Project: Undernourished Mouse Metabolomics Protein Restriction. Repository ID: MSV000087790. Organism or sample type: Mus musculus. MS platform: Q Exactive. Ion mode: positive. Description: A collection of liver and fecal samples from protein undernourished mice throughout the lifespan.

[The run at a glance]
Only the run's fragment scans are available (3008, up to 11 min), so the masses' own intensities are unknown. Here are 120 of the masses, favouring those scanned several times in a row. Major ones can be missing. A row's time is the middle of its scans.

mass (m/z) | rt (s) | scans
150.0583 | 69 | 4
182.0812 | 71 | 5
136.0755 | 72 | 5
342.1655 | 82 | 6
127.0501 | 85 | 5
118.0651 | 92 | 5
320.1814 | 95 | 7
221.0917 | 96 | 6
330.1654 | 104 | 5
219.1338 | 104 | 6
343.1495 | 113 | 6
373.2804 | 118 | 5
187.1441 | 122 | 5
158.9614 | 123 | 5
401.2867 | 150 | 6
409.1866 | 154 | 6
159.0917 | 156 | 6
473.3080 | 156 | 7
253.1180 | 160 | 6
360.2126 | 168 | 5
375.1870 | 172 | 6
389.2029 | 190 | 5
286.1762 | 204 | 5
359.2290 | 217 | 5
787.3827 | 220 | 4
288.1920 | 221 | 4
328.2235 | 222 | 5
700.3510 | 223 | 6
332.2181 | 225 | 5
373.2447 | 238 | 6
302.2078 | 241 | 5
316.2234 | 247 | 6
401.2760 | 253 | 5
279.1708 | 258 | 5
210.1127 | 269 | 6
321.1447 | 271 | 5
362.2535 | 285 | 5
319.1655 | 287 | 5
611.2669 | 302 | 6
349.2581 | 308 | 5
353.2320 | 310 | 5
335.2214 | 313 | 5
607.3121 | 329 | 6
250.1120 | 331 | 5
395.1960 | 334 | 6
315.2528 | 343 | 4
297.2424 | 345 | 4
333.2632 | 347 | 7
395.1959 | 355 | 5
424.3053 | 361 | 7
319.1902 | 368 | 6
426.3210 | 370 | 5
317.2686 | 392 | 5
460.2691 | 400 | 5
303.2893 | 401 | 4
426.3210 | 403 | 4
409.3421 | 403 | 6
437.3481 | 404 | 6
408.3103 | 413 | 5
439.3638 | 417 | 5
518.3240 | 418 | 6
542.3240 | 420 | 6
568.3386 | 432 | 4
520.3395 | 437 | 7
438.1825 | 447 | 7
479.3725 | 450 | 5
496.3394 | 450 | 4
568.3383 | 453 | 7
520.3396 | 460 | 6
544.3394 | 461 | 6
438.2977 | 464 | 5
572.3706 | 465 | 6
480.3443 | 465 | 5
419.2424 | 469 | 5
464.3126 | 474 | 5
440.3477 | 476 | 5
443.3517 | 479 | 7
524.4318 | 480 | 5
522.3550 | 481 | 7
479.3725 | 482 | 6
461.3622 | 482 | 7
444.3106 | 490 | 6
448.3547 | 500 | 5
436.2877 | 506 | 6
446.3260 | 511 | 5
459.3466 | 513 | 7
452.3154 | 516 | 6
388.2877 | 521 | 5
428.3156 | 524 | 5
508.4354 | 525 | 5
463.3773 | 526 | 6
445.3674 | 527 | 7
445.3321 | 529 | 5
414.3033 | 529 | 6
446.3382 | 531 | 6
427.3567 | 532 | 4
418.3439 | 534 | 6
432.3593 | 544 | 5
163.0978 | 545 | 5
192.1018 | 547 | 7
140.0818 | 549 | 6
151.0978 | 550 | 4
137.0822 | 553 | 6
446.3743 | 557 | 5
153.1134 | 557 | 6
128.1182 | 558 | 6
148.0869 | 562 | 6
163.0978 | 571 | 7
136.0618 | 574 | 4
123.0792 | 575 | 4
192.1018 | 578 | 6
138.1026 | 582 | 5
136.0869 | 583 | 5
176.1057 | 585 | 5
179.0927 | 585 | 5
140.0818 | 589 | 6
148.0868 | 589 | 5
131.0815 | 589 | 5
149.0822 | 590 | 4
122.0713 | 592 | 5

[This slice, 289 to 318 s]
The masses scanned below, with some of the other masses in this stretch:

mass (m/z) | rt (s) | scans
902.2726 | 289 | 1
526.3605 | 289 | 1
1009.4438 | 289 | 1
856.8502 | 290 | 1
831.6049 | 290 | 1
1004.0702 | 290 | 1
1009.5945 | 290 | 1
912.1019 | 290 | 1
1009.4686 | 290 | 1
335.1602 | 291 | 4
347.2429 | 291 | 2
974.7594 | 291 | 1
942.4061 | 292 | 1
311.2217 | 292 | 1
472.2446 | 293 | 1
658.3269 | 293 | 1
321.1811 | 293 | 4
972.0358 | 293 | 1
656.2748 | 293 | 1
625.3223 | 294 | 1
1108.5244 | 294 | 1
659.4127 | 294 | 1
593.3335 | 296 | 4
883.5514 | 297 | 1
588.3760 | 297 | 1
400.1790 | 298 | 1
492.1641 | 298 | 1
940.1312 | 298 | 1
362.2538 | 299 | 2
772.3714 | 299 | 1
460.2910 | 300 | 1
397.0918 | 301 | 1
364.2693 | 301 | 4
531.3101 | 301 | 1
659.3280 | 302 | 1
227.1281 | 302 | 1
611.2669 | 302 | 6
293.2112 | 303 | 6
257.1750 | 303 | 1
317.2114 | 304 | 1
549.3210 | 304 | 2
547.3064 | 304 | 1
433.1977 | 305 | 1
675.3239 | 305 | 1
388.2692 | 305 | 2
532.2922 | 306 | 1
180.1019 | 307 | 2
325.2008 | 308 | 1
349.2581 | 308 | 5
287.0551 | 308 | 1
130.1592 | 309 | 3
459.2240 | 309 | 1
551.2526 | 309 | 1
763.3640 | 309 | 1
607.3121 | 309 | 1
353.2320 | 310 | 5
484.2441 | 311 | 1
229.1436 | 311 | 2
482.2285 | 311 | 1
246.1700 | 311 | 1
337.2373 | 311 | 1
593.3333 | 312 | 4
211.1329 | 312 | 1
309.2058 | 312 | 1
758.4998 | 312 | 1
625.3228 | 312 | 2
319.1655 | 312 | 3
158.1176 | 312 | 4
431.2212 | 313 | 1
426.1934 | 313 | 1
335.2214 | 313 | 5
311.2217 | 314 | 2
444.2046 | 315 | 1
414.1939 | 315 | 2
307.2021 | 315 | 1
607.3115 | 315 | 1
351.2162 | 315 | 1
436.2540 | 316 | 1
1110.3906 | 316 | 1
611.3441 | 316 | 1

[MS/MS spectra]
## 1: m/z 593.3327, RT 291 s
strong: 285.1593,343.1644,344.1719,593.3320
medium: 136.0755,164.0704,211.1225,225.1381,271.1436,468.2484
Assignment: C33H45N4O6+; most likely C33H44N4O6 as [M+H]+. No structure assigned.
Fragment ions: 593.3320 precursor; 468.2484 C26H34N3O5+ (loss of C7H11NO); 344.1719 C19H24N2O4+•; 343.1644 C19H23N2O4+; 285.1593 C17H21N2O2+; 271.1436 C16H19N2O2+; 225.1381 C15H17N2+; 211.1225 C14H15N2+; 164.0704 C9H10NO2+; 136.0755 C8H10NO+
Structure candidates for C33H44N4O6 [M+H]+, most likely first: CCC1=C(C)C(CC2=NC(=Cc3[nH]c(CC4NC(=O)C(C)C4CC)c(C)c3CCC(=O)O)C(CCC(=O)O)=C2C)NC1=O (in silico), p=17%; other, p=83%

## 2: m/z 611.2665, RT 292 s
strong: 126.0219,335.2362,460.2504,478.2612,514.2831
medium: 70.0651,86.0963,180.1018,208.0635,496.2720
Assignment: C26H47N2O10S2+; most likely C26H43NO10S2 as [M+NH4]+. No structure assigned.
Fragment ions: 514.2831 C26H44NO7S+ (loss of H3NO3S); 460.2504 C23H40O7S+•; 208.0635 C7H14NO4S+; 180.1018 C10H14NO2+; 126.0219 C2H8NO3S+; 86.0963 C5H12N+; 70.0651 C4H8N+
Structure candidates for C26H43NO10S2 [M+NH4]+, most likely first: CC(CCC(=O)NCCS(=O)(=O)O)C1CCC2C3C(=O)CC4CC(OS(=O)(=O)O)CCC4(C)C3CC(O)C12C (in silico), p=6%; CC(CCC(=O)NCCS(=O)(=O)O)C1CCC2C3C(OS(=O)(=O)O)CC4CC(=O)CCC4(C)C3CC(O)C12C (in silico), p=4%; other, p=90%

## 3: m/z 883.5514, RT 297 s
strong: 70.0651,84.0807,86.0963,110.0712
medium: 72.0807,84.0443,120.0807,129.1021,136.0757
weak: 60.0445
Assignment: Small ions: 136.0757 C8H10NO+, 129.1021 C6H13N2O+, 120.0807 C8H10N+, 110.0712 C5H8N3+, 86.0963 C5H12N+, 84.0807 C5H10N+, 84.0443 C4H6NO+, 72.0807 C4H10N+, 70.0651 C4H8N+, 60.0445 C2H6NO+. Commonly read as 120.0807 (phenylalanine immonium), 110.0712 (histidine immonium), 86.0963 (leucine or isoleucine immonium), though other structures fit.

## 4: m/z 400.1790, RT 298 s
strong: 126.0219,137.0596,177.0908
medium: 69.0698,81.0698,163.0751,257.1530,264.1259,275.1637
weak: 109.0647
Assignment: C19H30NO6S+; most likely C19H29NO6S as [M+H]+. No structure assigned.
Fragment ions: 275.1637 C17H23O3+ (loss of C2H7NO3S); 264.1259 C11H22NO4S+ (loss of C8H8O2); 257.1530 C17H21O2+; 177.0908 C11H13O2+; 163.0751 C10H11O2+; 137.0596 C8H9O2+; 126.0219 C2H8NO3S+; 109.0647 C7H9O+; 81.0698 C6H9+; 69.0698 C5H9+
Structure candidates for C19H29NO6S [M+H]+, most likely first: Cc1cc(O)cc2c1OC(C)(CCCC(C)C(=O)NCCS(=O)(=O)O)CC2 (in silico), p=17%; other, p=83%

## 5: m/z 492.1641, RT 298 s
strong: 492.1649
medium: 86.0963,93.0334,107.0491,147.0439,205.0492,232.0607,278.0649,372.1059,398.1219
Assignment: C27H26NO8+; most likely C27H25NO8 as [M+H]+. No structure assigned.
Fragment ions: 492.1649 precursor; 398.1219 C21H20NO7+ (loss of C6H6O); 372.1059 C19H18NO7+ (loss of C8H8O); 278.0649 C13H12NO6+; 232.0607 C12H10NO4+; 205.0492 C11H9O4+; 147.0439 C9H7O2+; 107.0491 C7H7O+; 93.0334 C6H5O+; 86.0963 C5H12N+

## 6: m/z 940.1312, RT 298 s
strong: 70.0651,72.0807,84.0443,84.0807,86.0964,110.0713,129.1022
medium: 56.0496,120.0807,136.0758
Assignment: Small ions: 136.0758 C8H10NO+, 129.1022 C6H13N2O+, 120.0807 C8H10N+, 110.0713 C5H8N3+, 86.0964 C5H12N+, 84.0807 C5H10N+, 84.0443 C4H6NO+, 72.0807 C4H10N+, 70.0651 C4H8N+, 56.0496 C3H6N+. Commonly read as 136.0758 (tyrosine immonium), 120.0807 (phenylalanine immonium), 110.0713 (histidine immonium), though other structures fit.

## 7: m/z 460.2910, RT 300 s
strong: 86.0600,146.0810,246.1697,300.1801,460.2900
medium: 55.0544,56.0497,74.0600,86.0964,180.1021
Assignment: Ranked ion formulas (unconfirmed): C23H42NO8+ 0.88. If C23H42NO8+: fragments: 300.1801 C15H26NO5+, 246.1697 C12H24NO4+, 180.1021 C10H14NO2+, 146.0810 C6H12NO3+, 86.0964 C5H12N+, 86.0600 C4H8NO+, 74.0600 C3H8NO+, 56.0497 C3H6N+, 55.0544 C4H7+.

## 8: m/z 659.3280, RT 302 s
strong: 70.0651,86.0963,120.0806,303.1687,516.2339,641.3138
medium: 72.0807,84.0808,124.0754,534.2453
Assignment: Small ions: 124.0754 C7H10NO+, 120.0806 C8H10N+, 86.0963 C5H12N+, 84.0808 C5H10N+, 72.0807 C4H10N+, 70.0651 C4H8N+. Commonly read as 120.0806 (phenylalanine immonium), 86.0963 (leucine or isoleucine immonium), 84.0808 (lysine or pipecolate immonium), though other structures fit. Ranked ion formulas (unconfirmed): C33H47N4O10+ 0.18.

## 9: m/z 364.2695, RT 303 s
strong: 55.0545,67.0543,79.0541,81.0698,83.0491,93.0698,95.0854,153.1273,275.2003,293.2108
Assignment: C18H38NO6+; most likely C18H34O6 as [M+NH4]+. No structure assigned.
Fragment ions: 293.2108 C18H29O3+; 275.2003 C18H27O2+; 153.1273 C10H17O+; 95.0854 C7H11+; 93.0698 C7H9+; 83.0491 C5H7O+; 81.0698 C6H9+; 79.0541 C6H7+; 67.0543 C5H7+; 55.0545 C4H7+

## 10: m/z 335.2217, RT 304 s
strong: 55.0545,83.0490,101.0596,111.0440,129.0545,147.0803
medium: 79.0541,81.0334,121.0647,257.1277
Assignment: Ion formula C20H31O4+; adduct and structure open.
Fragment ions: 147.0803 C10H11O+ (loss of C10H20O3); 129.0545 C6H9O3+; 121.0647 C8H9O+; 111.0440 C6H7O2+; 101.0596 C5H9O2+; 83.0490 C5H7O+; 81.0334 C5H5O+; 79.0541 C6H7+; 55.0545 C4H7+

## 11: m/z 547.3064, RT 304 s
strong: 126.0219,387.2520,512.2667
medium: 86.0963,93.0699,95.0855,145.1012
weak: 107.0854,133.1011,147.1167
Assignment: Best ion formula, uncertain: C26H47N2O8S+.
Fragment ions: 512.2667 C26H42NO7S+ (loss of H2O + NH3); 387.2520 C24H35O4+; 147.1167 C11H15+; 145.1012 C11H13+; 133.1011 C10H13+; 126.0219 C2H8NO3S+; 107.0854 C8H11+; 95.0855 C7H11+; 93.0699 C7H9+; 86.0963 C5H12N+

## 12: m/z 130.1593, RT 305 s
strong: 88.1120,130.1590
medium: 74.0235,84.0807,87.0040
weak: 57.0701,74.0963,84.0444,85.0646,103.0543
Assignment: Ion formula C8H20N+; adduct and structure open. Class: Organonitrogen compounds.
Fragment ions: 130.1590 precursor; 88.1120 C5H14N+ (loss of C3H6); 74.0963 C4H12N+ (loss of C4H8); 57.0701 C4H9+ (loss of C4H11N)

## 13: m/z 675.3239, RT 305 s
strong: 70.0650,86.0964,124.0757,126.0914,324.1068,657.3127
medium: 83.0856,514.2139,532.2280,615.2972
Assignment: Losses from the precursor: H2O to 657.3127. Small ions: 126.0914 C7H12NO+, 124.0757 C7H10NO+, 86.0964 C5H12N+, 83.0856 C6H11+, 70.0650 C4H8N+. Commonly read as 86.0964 (leucine or isoleucine immonium), 70.0650 (proline immonium), though other structures fit. Ranked ion formulas (unconfirmed): C33H47N4O11+ 0.21.

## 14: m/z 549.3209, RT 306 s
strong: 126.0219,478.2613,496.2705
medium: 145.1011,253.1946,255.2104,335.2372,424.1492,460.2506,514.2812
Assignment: Tentatively CC(CC(O)C(=O)NCCS(=O)(=O)O)C1CCC2C3C(O)CC4CC(O)CCC4(C)C3CC(O)C12C or a related isomer (C26H45NO8S, [M+NH4]+).
Fragment ions: 514.2812 C26H44NO7S+ (loss of H2O + NH3); 496.2705 C26H42NO6S+ (loss of 2 H2O + NH3); 478.2613 C26H40NO5S+; 460.2506 C26H38NO4S+; 255.2104 C19H27+; 253.1946 C19H25+; 145.1011 C11H13+; 126.0219 C2H8NO3S+
Structure candidates for C26H45NO8S [M+NH4]+, most likely first: CC(CC(O)C(=O)NCCS(=O)(=O)O)C1CCC2C3C(O)CC4CC(O)CCC4(C)C3CC(O)C12C, p=25%; CC(CC(O)C(=O)NCCS(=O)(=O)O)C1CC(O)C2C3C(O)CC4CC(O)CCC4(C)C3CCC12C, p=7%; other, p=68%

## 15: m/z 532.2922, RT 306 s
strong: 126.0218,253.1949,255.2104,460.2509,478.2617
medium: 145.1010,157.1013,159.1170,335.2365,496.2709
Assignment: C26H46NO8S+; most likely C26H45NO8S as [M+H]+. No structure assigned. Class: Steroids and steroid derivatives.
Fragment ions: 496.2709 C26H42NO6S+ (loss of 2 H2O); 478.2617 C26H40NO5S+ (loss of 3 H2O); 460.2509 C26H38NO4S+; 335.2365 C24H31O+; 255.2104 C19H27+; 253.1949 C19H25+; 159.1170 C12H15+; 157.1013 C12H13+; 145.1010 C11H13+; 126.0218 C2H8NO3S+

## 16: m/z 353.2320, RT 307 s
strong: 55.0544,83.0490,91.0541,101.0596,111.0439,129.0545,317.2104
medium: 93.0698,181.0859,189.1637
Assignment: Ion formula C20H33O5+; adduct and structure open.
Fragment ions: 317.2104 C20H29O3+ (loss of 2 H2O); 189.1637 C14H21+ (loss of C6H12O5); 181.0859 C10H13O3+ (loss of C10H20O2); 129.0545 C6H9O3+; 111.0439 C6H7O2+; 101.0596 C5H9O2+; 93.0698 C7H9+; 91.0541 C7H7+; 83.0490 C5H7O+; 55.0544 C4H7+

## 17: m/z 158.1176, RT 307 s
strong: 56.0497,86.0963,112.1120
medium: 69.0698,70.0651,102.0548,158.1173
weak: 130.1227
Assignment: C8H16NO2+; most likely C8H15NO2 as [M+H]+. No structure assigned.
Fragment ions: 158.1173 precursor; 130.1227 C7H16NO+ (loss of CO); 112.1120 C7H14N+ (loss of CH2O2); 102.0548 C4H8NO2+ (loss of C4H8); 86.0963 C5H12N+ (loss of C3H4O2); 70.0651 C4H8N+ (loss of C4H8O2); 69.0698 C5H9+ (loss of C3H7NO2); 56.0497 C3H6N+ (loss of C5H10O2)
Structure candidates for C8H15NO2 [M+H]+, most likely first: 2-(ethenylamino)-4-methylpentanoic acid, C=CNC(CC(C)C)C(=O)O, p=13%; 2-methyl-4-(2-methylpropyl)-1,3-oxazolidin-5-one, CC(C)CC1NC(C)OC1=O, p=4%; other, p=83%

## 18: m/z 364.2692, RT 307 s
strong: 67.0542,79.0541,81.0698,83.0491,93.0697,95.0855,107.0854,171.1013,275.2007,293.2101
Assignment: C18H38NO6+; most likely C18H34O6 as [M+NH4]+. No structure assigned.
Fragment ions: 293.2101 C18H29O3+; 275.2007 C18H27O2+; 171.1013 C9H15O3+; 107.0854 C8H11+; 95.0855 C7H11+; 93.0697 C7H9+; 83.0491 C5H7O+; 81.0698 C6H9+; 79.0541 C6H7+; 67.0542 C5H7+

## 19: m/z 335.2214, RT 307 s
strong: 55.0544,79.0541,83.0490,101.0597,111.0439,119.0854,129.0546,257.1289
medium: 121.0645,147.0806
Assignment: Ion formula C20H31O4+; adduct and structure open.
Fragment ions: 147.0806 C10H11O+ (loss of C10H20O3); 129.0546 C6H9O3+; 121.0645 C8H9O+; 119.0854 C9H11+; 111.0439 C6H7O2+; 101.0597 C5H9O2+; 83.0490 C5H7O+; 79.0541 C6H7+; 55.0544 C4H7+

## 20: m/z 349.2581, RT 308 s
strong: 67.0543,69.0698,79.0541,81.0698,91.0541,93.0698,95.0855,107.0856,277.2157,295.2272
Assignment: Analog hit: FA 18:1;O2 | [M+H]+ | delta +34.0055 | +H2O2. (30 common, 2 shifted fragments) Formula C18H36O6, [M+H]+. The scaffold is a hypothesis.
Fragment ions: 295.2272 C18H31O3+ (loss of 3 H2O); 107.0856 C8H11+; 95.0855 C7H11+; 93.0698 C7H9+; 91.0541 C7H7+; 81.0698 C6H9+; 79.0541 C6H7+; 69.0698 C5H9+; 67.0543 C5H7+

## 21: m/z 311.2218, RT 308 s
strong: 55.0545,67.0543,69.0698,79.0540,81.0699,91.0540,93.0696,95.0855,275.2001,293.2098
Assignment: Ion formula C18H31O4+; adduct and structure open.
Fragment ions: 293.2098 C18H29O3+ (loss of H2O); 275.2001 C18H27O2+ (loss of 2 H2O); 95.0855 C7H11+; 93.0696 C7H9+; 91.0540 C7H7+; 81.0699 C6H9+; 79.0540 C6H7+; 69.0698 C5H9+; 67.0543 C5H7+; 55.0545 C4H7+

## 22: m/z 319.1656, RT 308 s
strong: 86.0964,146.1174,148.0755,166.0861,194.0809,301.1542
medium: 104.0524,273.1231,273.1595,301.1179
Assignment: C17H23N2O4+; most likely C17H22N2O4 as [M+H]+. No structure assigned.
Fragment ions: 301.1542 C17H21N2O3+ (loss of H2O); 273.1595 C16H21N2O2+ (loss of CH2O2); 273.1231 C15H17N2O3+ (loss of C2H6O); 194.0809 C10H12NO3+ (loss of C7H11NO); 166.0861 C9H12NO2+ (loss of C8H11NO2); 148.0755 C9H10NO+ (loss of C8H13NO3); 146.1174 C7H16NO2+ (loss of C10H7NO2); 86.0964 C5H12N+
Structure candidates for C17H22N2O4 [M+H]+, most likely first: CCc1c(Cc2[nH]c(C(=O)O)c(C)c2CC)[nH]c(C(=O)O)c1C, p=21%; other, p=79%

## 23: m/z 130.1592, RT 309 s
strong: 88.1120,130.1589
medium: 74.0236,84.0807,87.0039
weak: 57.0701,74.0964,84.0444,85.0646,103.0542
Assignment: Ion formula C8H20N+; adduct and structure open.
Fragment ions: 130.1589 precursor; 88.1120 C5H14N+ (loss of C3H6); 74.0964 C4H12N+ (loss of C4H8); 57.0701 C4H9+ (loss of C4H11N)

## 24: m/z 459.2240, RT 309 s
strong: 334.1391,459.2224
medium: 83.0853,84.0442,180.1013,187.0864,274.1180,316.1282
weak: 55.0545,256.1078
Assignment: Best ion formula, uncertain: C23H31N4O6+.
Fragment ions: 459.2224 precursor; 334.1391 C16H20N3O5+ (loss of C7H11NO); 316.1282 C16H18N3O4+ (loss of C7H13NO2); 274.1180 C14H16N3O3+ (loss of C9H15NO3); 256.1078 C14H14N3O2+; 187.0864 C11H11N2O+; 180.1013 C10H14NO2+; 84.0442 C4H6NO+; 83.0853 C6H11+; 55.0545 C4H7+

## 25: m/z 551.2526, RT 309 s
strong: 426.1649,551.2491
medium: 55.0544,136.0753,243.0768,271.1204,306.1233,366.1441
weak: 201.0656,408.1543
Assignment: Small ions: 136.0753 C8H10NO+, 55.0544 C4H7+.

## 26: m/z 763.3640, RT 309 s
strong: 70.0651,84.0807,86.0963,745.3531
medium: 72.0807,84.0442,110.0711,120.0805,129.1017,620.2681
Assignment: Losses from the precursor: H2O to 745.3531. Small ions: 120.0805 C8H10N+, 110.0711 C5H8N3+, 86.0963 C5H12N+, 84.0807 C5H10N+, 84.0442 C4H6NO+, 72.0807 C4H10N+, 70.0651 C4H8N+. Commonly read as 120.0805 (phenylalanine immonium), 86.0963 (leucine or isoleucine immonium), 84.0807 (lysine or pipecolate immonium), though other structures fit.

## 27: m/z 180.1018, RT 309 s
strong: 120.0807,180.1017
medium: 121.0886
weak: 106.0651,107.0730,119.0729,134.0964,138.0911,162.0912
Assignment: Ion formula C10H14NO2+; adduct and structure open. May be an in-source fragment.
Fragment ions: 180.1017 precursor; 162.0912 C10H12NO+ (loss of H2O); 138.0911 C8H12NO+ (loss of C2H2O); 134.0964 C9H12N+ (loss of CH2O2); 121.0886 C8H11N+•; 120.0807 C8H10N+ (loss of C2H4O2); 106.0651 C7H8N+ (loss of C3H6O2)

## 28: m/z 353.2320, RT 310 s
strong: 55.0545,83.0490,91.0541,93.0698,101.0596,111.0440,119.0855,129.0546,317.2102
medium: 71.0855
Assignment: Ion formula C20H33O5+; adduct and structure open.
Fragment ions: 317.2102 C20H29O3+ (loss of 2 H2O); 129.0546 C6H9O3+; 119.0855 C9H11+; 111.0440 C6H7O2+; 101.0596 C5H9O2+; 93.0698 C7H9+; 91.0541 C7H7+; 83.0490 C5H7O+; 71.0855 C5H11+; 55.0545 C4H7+

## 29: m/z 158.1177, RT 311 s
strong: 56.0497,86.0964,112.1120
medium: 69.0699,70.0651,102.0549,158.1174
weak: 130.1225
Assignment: C8H16NO2+; most likely C8H15NO2 as [M+H]+. No structure assigned.
Fragment ions: 158.1174 precursor; 130.1225 C7H16NO+ (loss of CO); 112.1120 C7H14N+ (loss of CH2O2); 102.0549 C4H8NO2+ (loss of C4H8); 86.0964 C5H12N+ (loss of C3H4O2); 70.0651 C4H8N+ (loss of C4H8O2); 69.0699 C5H9+ (loss of C3H7NO2); 56.0497 C3H6N+ (loss of C5H10O2)
Structure candidates for C8H15NO2 [M+H]+, most likely first: 2-(ethenylamino)-4-methylpentanoic acid, C=CNC(CC(C)C)C(=O)O, p=13%; 2-methyl-4-(2-methylpropyl)-1,3-oxazolidin-5-one, CC(C)CC1NC(C)OC1=O, p=4%; other, p=83%

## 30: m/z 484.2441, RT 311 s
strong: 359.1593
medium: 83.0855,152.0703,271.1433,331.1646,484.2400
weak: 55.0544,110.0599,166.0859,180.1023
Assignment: C26H34N3O6+; most likely C26H33N3O6 as [M+H]+. No structure assigned. Class: Tetrapyrroles and derivatives.
Fragment ions: 484.2400 precursor; 359.1593 C19H23N2O5+ (loss of C7H11NO); 331.1646 C18H23N2O4+ (loss of C8H11NO2); 271.1433 C16H19N2O2+; 180.1023 C10H14NO2+; 166.0859 C9H12NO2+; 152.0703 C8H10NO2+; 110.0599 C6H8NO+; 83.0855 C6H11+; 55.0544 C4H7+

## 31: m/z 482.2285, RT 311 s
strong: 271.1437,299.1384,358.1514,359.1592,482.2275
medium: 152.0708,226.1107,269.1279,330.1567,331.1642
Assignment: Best ion formula, uncertain: C26H32N3O6+. May be an in-source fragment.
Fragment ions: 482.2275 precursor; 359.1592 C19H23N2O5+ (loss of C7H9NO); 358.1514 C19H22N2O5+•; 331.1642 C18H23N2O4+ (loss of C8H9NO2); 330.1567 C18H22N2O4+•; 299.1384 C17H19N2O3+ (loss of C9H13NO3); 271.1437 C16H19N2O2+; 269.1279 C16H17N2O2+; 226.1107 C14H14N2O+•; 152.0708 C8H10NO2+

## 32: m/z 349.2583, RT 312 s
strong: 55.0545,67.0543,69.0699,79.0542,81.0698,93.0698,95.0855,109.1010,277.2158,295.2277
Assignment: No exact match. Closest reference: FA 18:1;O2 ([M+H]+ 315.2530), shifted by +34.0055 (+H2O2). 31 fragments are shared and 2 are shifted. Ion C18H37O6+, neutral C18H36O6. The formula is firmer than the structure.
Fragment ions: 295.2277 C18H31O3+ (loss of 3 H2O); 109.1010 C8H13+; 95.0855 C7H11+; 93.0698 C7H9+; 81.0698 C6H9+; 79.0542 C6H7+; 69.0699 C5H9+; 67.0543 C5H7+; 55.0545 C4H7+

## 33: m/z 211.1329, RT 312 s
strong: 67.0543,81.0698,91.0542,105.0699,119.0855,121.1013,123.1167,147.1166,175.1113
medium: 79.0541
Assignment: A weak lead: FA 12:2;O2, C12H20O4, [M+H-H2O]+.
Fragment ions: 175.1113 C12H15O+ (loss of 2 H2O); 147.1166 C11H15+ (loss of CH2O2 + H2O); 123.1167 C9H15+ (loss of C3H4O3); 121.1013 C9H13+ (loss of C3H6O3); 119.0855 C9H11+ (loss of C3H8O3); 105.0699 C8H9+ (loss of C4H10O3); 91.0542 C7H7+ (loss of C5H12O3); 81.0698 C6H9+ (loss of C6H10O3); 79.0541 C6H7+ (loss of C6H12O3); 67.0543 C5H7+ (loss of C7H12O3)

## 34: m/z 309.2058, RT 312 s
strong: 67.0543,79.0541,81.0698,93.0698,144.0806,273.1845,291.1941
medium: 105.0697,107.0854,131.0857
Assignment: Ion formula C18H29O4+; adduct and structure open.
Fragment ions: 291.1941 C18H27O3+ (loss of H2O); 273.1845 C18H25O2+ (loss of 2 H2O); 131.0857 C10H11+ (loss of C8H18O4); 107.0854 C8H11+; 105.0697 C8H9+; 93.0698 C7H9+; 81.0698 C6H9+; 79.0541 C6H7+; 67.0543 C5H7+

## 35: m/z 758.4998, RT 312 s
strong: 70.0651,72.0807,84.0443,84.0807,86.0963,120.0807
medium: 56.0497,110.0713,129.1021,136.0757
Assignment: Small ions: 136.0757 C8H10NO+, 129.1021 C6H13N2O+, 120.0807 C8H10N+, 110.0713 C5H8N3+, 86.0963 C5H12N+, 84.0807 C5H10N+, 84.0443 C4H6NO+, 72.0807 C4H10N+, 70.0651 C4H8N+, 56.0497 C3H6N+. Commonly read as 136.0757 (tyrosine immonium), 120.0807 (phenylalanine immonium), 110.0713 (histidine immonium), though other structures fit.

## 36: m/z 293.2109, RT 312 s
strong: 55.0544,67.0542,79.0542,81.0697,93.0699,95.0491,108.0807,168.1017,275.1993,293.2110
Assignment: Ion formula C18H29O3+; adduct and structure open. Class: Fatty Acyls.
Fragment ions: 293.2110 precursor; 275.1993 C18H27O2+ (loss of H2O); 95.0491 C6H7O+ (loss of C12H22O2); 93.0699 C7H9+; 81.0697 C6H9+; 79.0542 C6H7+; 67.0542 C5H7+; 55.0544 C4H7+

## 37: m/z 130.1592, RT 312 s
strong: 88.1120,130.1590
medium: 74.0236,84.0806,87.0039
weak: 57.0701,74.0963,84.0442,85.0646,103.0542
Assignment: Ion formula C8H20N+; adduct and structure open.
Fragment ions: 130.1590 precursor; 88.1120 C5H14N+ (loss of C3H6); 74.0963 C4H12N+ (loss of C4H8); 57.0701 C4H9+ (loss of C4H11N)

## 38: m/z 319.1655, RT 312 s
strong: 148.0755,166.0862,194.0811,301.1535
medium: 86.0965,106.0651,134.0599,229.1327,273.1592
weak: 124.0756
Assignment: C17H23N2O4+; most likely C17H22N2O4 as [M+H]+. No structure assigned.
Fragment ions: 301.1535 C17H21N2O3+ (loss of H2O); 273.1592 C16H21N2O2+ (loss of CH2O2); 229.1327 C14H17N2O+ (loss of C3H6O3); 194.0811 C10H12NO3+ (loss of C7H11NO); 166.0862 C9H12NO2+ (loss of C8H11NO2); 148.0755 C9H10NO+ (loss of C8H13NO3); 134.0599 C8H8NO+ (loss of C9H15NO3); 124.0756 C7H10NO+ (loss of C10H13NO3); 106.0651 C7H8N+; 86.0965 C5H12N+

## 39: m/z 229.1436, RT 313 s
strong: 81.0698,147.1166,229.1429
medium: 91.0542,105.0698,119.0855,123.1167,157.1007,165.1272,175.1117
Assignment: Appears at about the same time as scan 33, and together they fit one molecule, C12H20O4, as [M+H-H2O]+ there and [M+H]+ here. Lipid FA 12:2;O2 (C12H20O4, [M+H]+), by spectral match. Only the carbons, unsaturation and extra oxygens of the chain are known.
Fragment ions: 229.1429 precursor; 175.1117 C12H15O+ (loss of 3 H2O); 165.1272 C11H17O+ (loss of CH2O2 + H2O); 157.1007 C12H13+; 147.1166 C11H15+; 123.1167 C9H15+ (loss of C3H6O4); 119.0855 C9H11+; 105.0698 C8H9+; 91.0542 C7H7+; 81.0698 C6H9+ (loss of C6H12O4)

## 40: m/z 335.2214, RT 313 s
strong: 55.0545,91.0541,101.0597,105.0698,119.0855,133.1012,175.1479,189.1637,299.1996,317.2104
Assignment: Ion formula C20H31O4+; adduct and structure open.
Fragment ions: 317.2104 C20H29O3+ (loss of H2O); 299.1996 C20H27O2+ (loss of 2 H2O); 189.1637 C14H21+ (loss of C6H10O4); 175.1479 C13H19+ (loss of C7H12O4); 133.1012 C10H13+; 119.0855 C9H11+; 105.0698 C8H9+; 101.0597 C5H9O2+; 91.0541 C7H7+; 55.0545 C4H7+

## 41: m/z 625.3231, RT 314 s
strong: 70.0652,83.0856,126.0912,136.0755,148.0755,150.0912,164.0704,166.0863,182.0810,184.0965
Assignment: Best ion formula, uncertain: C33H45N4O8+.
Fragment ions: 184.0965 C9H14NO3+; 182.0810 C9H12NO3+; 166.0863 C9H12NO2+; 164.0704 C9H10NO2+; 150.0912 C9H12NO+; 148.0755 C9H10NO+; 136.0755 C8H10NO+; 126.0912 C7H12NO+; 83.0856 C6H11+; 70.0652 C4H8N+

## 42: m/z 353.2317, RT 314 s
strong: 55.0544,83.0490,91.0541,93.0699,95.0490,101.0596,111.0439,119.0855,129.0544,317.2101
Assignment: Ion formula C20H33O5+; adduct and structure open.
Fragment ions: 317.2101 C20H29O3+ (loss of 2 H2O); 129.0544 C6H9O3+; 119.0855 C9H11+; 111.0439 C6H7O2+; 101.0596 C5H9O2+; 95.0490 C6H7O+; 93.0699 C7H9+; 91.0541 C7H7+; 83.0490 C5H7O+; 55.0544 C4H7+

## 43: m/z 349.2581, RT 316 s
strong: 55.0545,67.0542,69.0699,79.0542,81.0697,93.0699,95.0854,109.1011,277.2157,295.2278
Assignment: C18H37O6+; most likely C18H36O6 as [M+H]+. No structure assigned.
Fragment ions: 277.2157 C18H29O2+; 109.1011 C8H13+; 95.0854 C7H11+; 93.0699 C7H9+; 81.0697 C6H9+; 79.0542 C6H7+; 69.0699 C5H9+; 67.0542 C5H7+; 55.0545 C4H7+
Structure candidates for C18H36O6 [M+H]+, most likely first: 9,10,12,13-Tetrahydroxyoctadecanoic acid, CCCCCC(O)C(O)CC(O)C(O)CCCCCCCC(=O)O, p=19%; O=C(O)CCCCCCCC(O)CCC(O)C(O)CCCCCO (in silico), p=5%; other, p=76%

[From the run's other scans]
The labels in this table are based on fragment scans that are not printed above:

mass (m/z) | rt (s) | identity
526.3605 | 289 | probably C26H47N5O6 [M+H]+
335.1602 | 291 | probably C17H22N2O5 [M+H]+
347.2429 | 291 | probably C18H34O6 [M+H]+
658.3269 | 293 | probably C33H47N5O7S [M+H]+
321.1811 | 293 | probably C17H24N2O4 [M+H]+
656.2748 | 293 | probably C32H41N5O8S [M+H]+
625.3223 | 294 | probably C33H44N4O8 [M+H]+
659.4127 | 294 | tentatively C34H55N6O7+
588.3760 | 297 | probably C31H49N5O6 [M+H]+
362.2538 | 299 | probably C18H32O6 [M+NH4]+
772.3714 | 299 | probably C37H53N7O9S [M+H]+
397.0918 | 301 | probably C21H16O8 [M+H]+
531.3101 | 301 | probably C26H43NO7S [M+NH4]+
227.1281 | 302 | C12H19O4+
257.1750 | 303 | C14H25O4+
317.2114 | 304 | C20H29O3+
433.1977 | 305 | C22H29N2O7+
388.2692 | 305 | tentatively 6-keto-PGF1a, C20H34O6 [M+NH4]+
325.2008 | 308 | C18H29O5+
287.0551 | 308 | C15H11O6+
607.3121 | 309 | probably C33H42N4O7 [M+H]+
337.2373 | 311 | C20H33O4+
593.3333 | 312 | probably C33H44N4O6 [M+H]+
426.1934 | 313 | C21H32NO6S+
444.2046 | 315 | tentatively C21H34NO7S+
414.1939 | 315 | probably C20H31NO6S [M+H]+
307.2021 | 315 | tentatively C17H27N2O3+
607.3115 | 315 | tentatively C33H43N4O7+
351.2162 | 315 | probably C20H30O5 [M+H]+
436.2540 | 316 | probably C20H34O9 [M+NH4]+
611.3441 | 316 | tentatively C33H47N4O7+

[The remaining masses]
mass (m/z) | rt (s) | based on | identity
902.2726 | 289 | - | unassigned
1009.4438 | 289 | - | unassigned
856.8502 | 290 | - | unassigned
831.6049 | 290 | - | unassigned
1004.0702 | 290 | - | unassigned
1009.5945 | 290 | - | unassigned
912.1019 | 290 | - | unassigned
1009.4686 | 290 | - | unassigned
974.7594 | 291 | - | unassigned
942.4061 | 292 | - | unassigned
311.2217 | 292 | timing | probably [M+H-2H2O]+ of the molecule that gives 347.2429 (C18H34O6)
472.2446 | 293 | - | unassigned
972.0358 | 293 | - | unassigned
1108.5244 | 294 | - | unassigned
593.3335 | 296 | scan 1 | probably C33H44N4O6 [M+H]+
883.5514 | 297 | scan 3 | unassigned
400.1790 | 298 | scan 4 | probably C19H29NO6S [M+H]+
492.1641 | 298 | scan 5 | probably C27H25NO8 [M+H]+
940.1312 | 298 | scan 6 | unassigned
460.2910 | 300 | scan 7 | unassigned
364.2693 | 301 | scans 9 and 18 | probably C18H34O6 [M+NH4]+
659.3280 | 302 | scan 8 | unassigned
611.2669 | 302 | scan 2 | probably C26H43NO10S2 [M+NH4]+
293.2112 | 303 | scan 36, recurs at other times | C18H29O3+ (perhaps background, or a peak's tail)
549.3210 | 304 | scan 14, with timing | probably [M+NH4]+ of the molecule that gives 532.2922 (C26H45NO8S)
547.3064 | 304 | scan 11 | tentatively C26H47N2O8S+
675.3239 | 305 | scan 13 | unassigned
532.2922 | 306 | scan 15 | probably C26H45NO8S [M+H]+
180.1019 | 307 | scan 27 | C10H14NO2+
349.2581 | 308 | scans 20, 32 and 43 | probably C18H36O6 [M+H]+
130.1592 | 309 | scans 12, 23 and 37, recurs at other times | C8H20N+ (perhaps background, or a peak's tail)
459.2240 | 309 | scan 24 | tentatively C23H31N4O6+
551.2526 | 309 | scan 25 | unassigned
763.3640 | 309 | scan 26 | unassigned
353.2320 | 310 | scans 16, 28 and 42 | C20H33O5+
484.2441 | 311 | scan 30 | probably C26H33N3O6 [M+H]+
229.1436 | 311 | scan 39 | putatively FA 12:2;O2, C12H20O4 [M+H]+
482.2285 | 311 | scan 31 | tentatively C26H32N3O6+
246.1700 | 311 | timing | probably [M+NH4]+ of the molecule that gives 229.1436 (putatively FA 12:2;O2)
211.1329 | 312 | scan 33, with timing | probably [M+H-H2O]+ of the molecule that gives 229.1436 (putatively FA 12:2;O2)
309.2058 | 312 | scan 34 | C18H29O4+
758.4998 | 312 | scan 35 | unassigned
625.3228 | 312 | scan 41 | tentatively C33H45N4O8+
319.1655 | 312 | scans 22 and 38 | probably C17H22N2O4 [M+H]+
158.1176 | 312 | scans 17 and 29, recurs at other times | probably C8H15NO2 [M+H]+ (perhaps background, or a peak's tail)
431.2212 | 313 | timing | probably [M+NH4]+ of the molecule that gives 414.1939 (C20H31NO6S)
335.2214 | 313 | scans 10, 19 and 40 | C20H31O4+
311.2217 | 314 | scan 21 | C18H31O4+
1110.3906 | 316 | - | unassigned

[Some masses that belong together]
- At 291 s, 2 masses probably come from one molecule, C18H34O6: 347.2429 [M+H]+ and 311.2217 [M+H-2H2O]+.
- At 306 s, 2 masses probably come from one molecule, C26H45NO8S: 532.2922 [M+H]+ and 549.3210 [M+NH4]+.
- At 311 s, 3 masses probably come from one molecule, putatively FA 12:2;O2 (C12H20O4): 229.1436 [M+H]+, 246.1700 [M+NH4]+ and 211.1329 [M+H-H2O]+.
- At 315 s, 2 masses probably come from one molecule, C20H31NO6S: 414.1939 [M+H]+ and 431.2212 [M+NH4]+.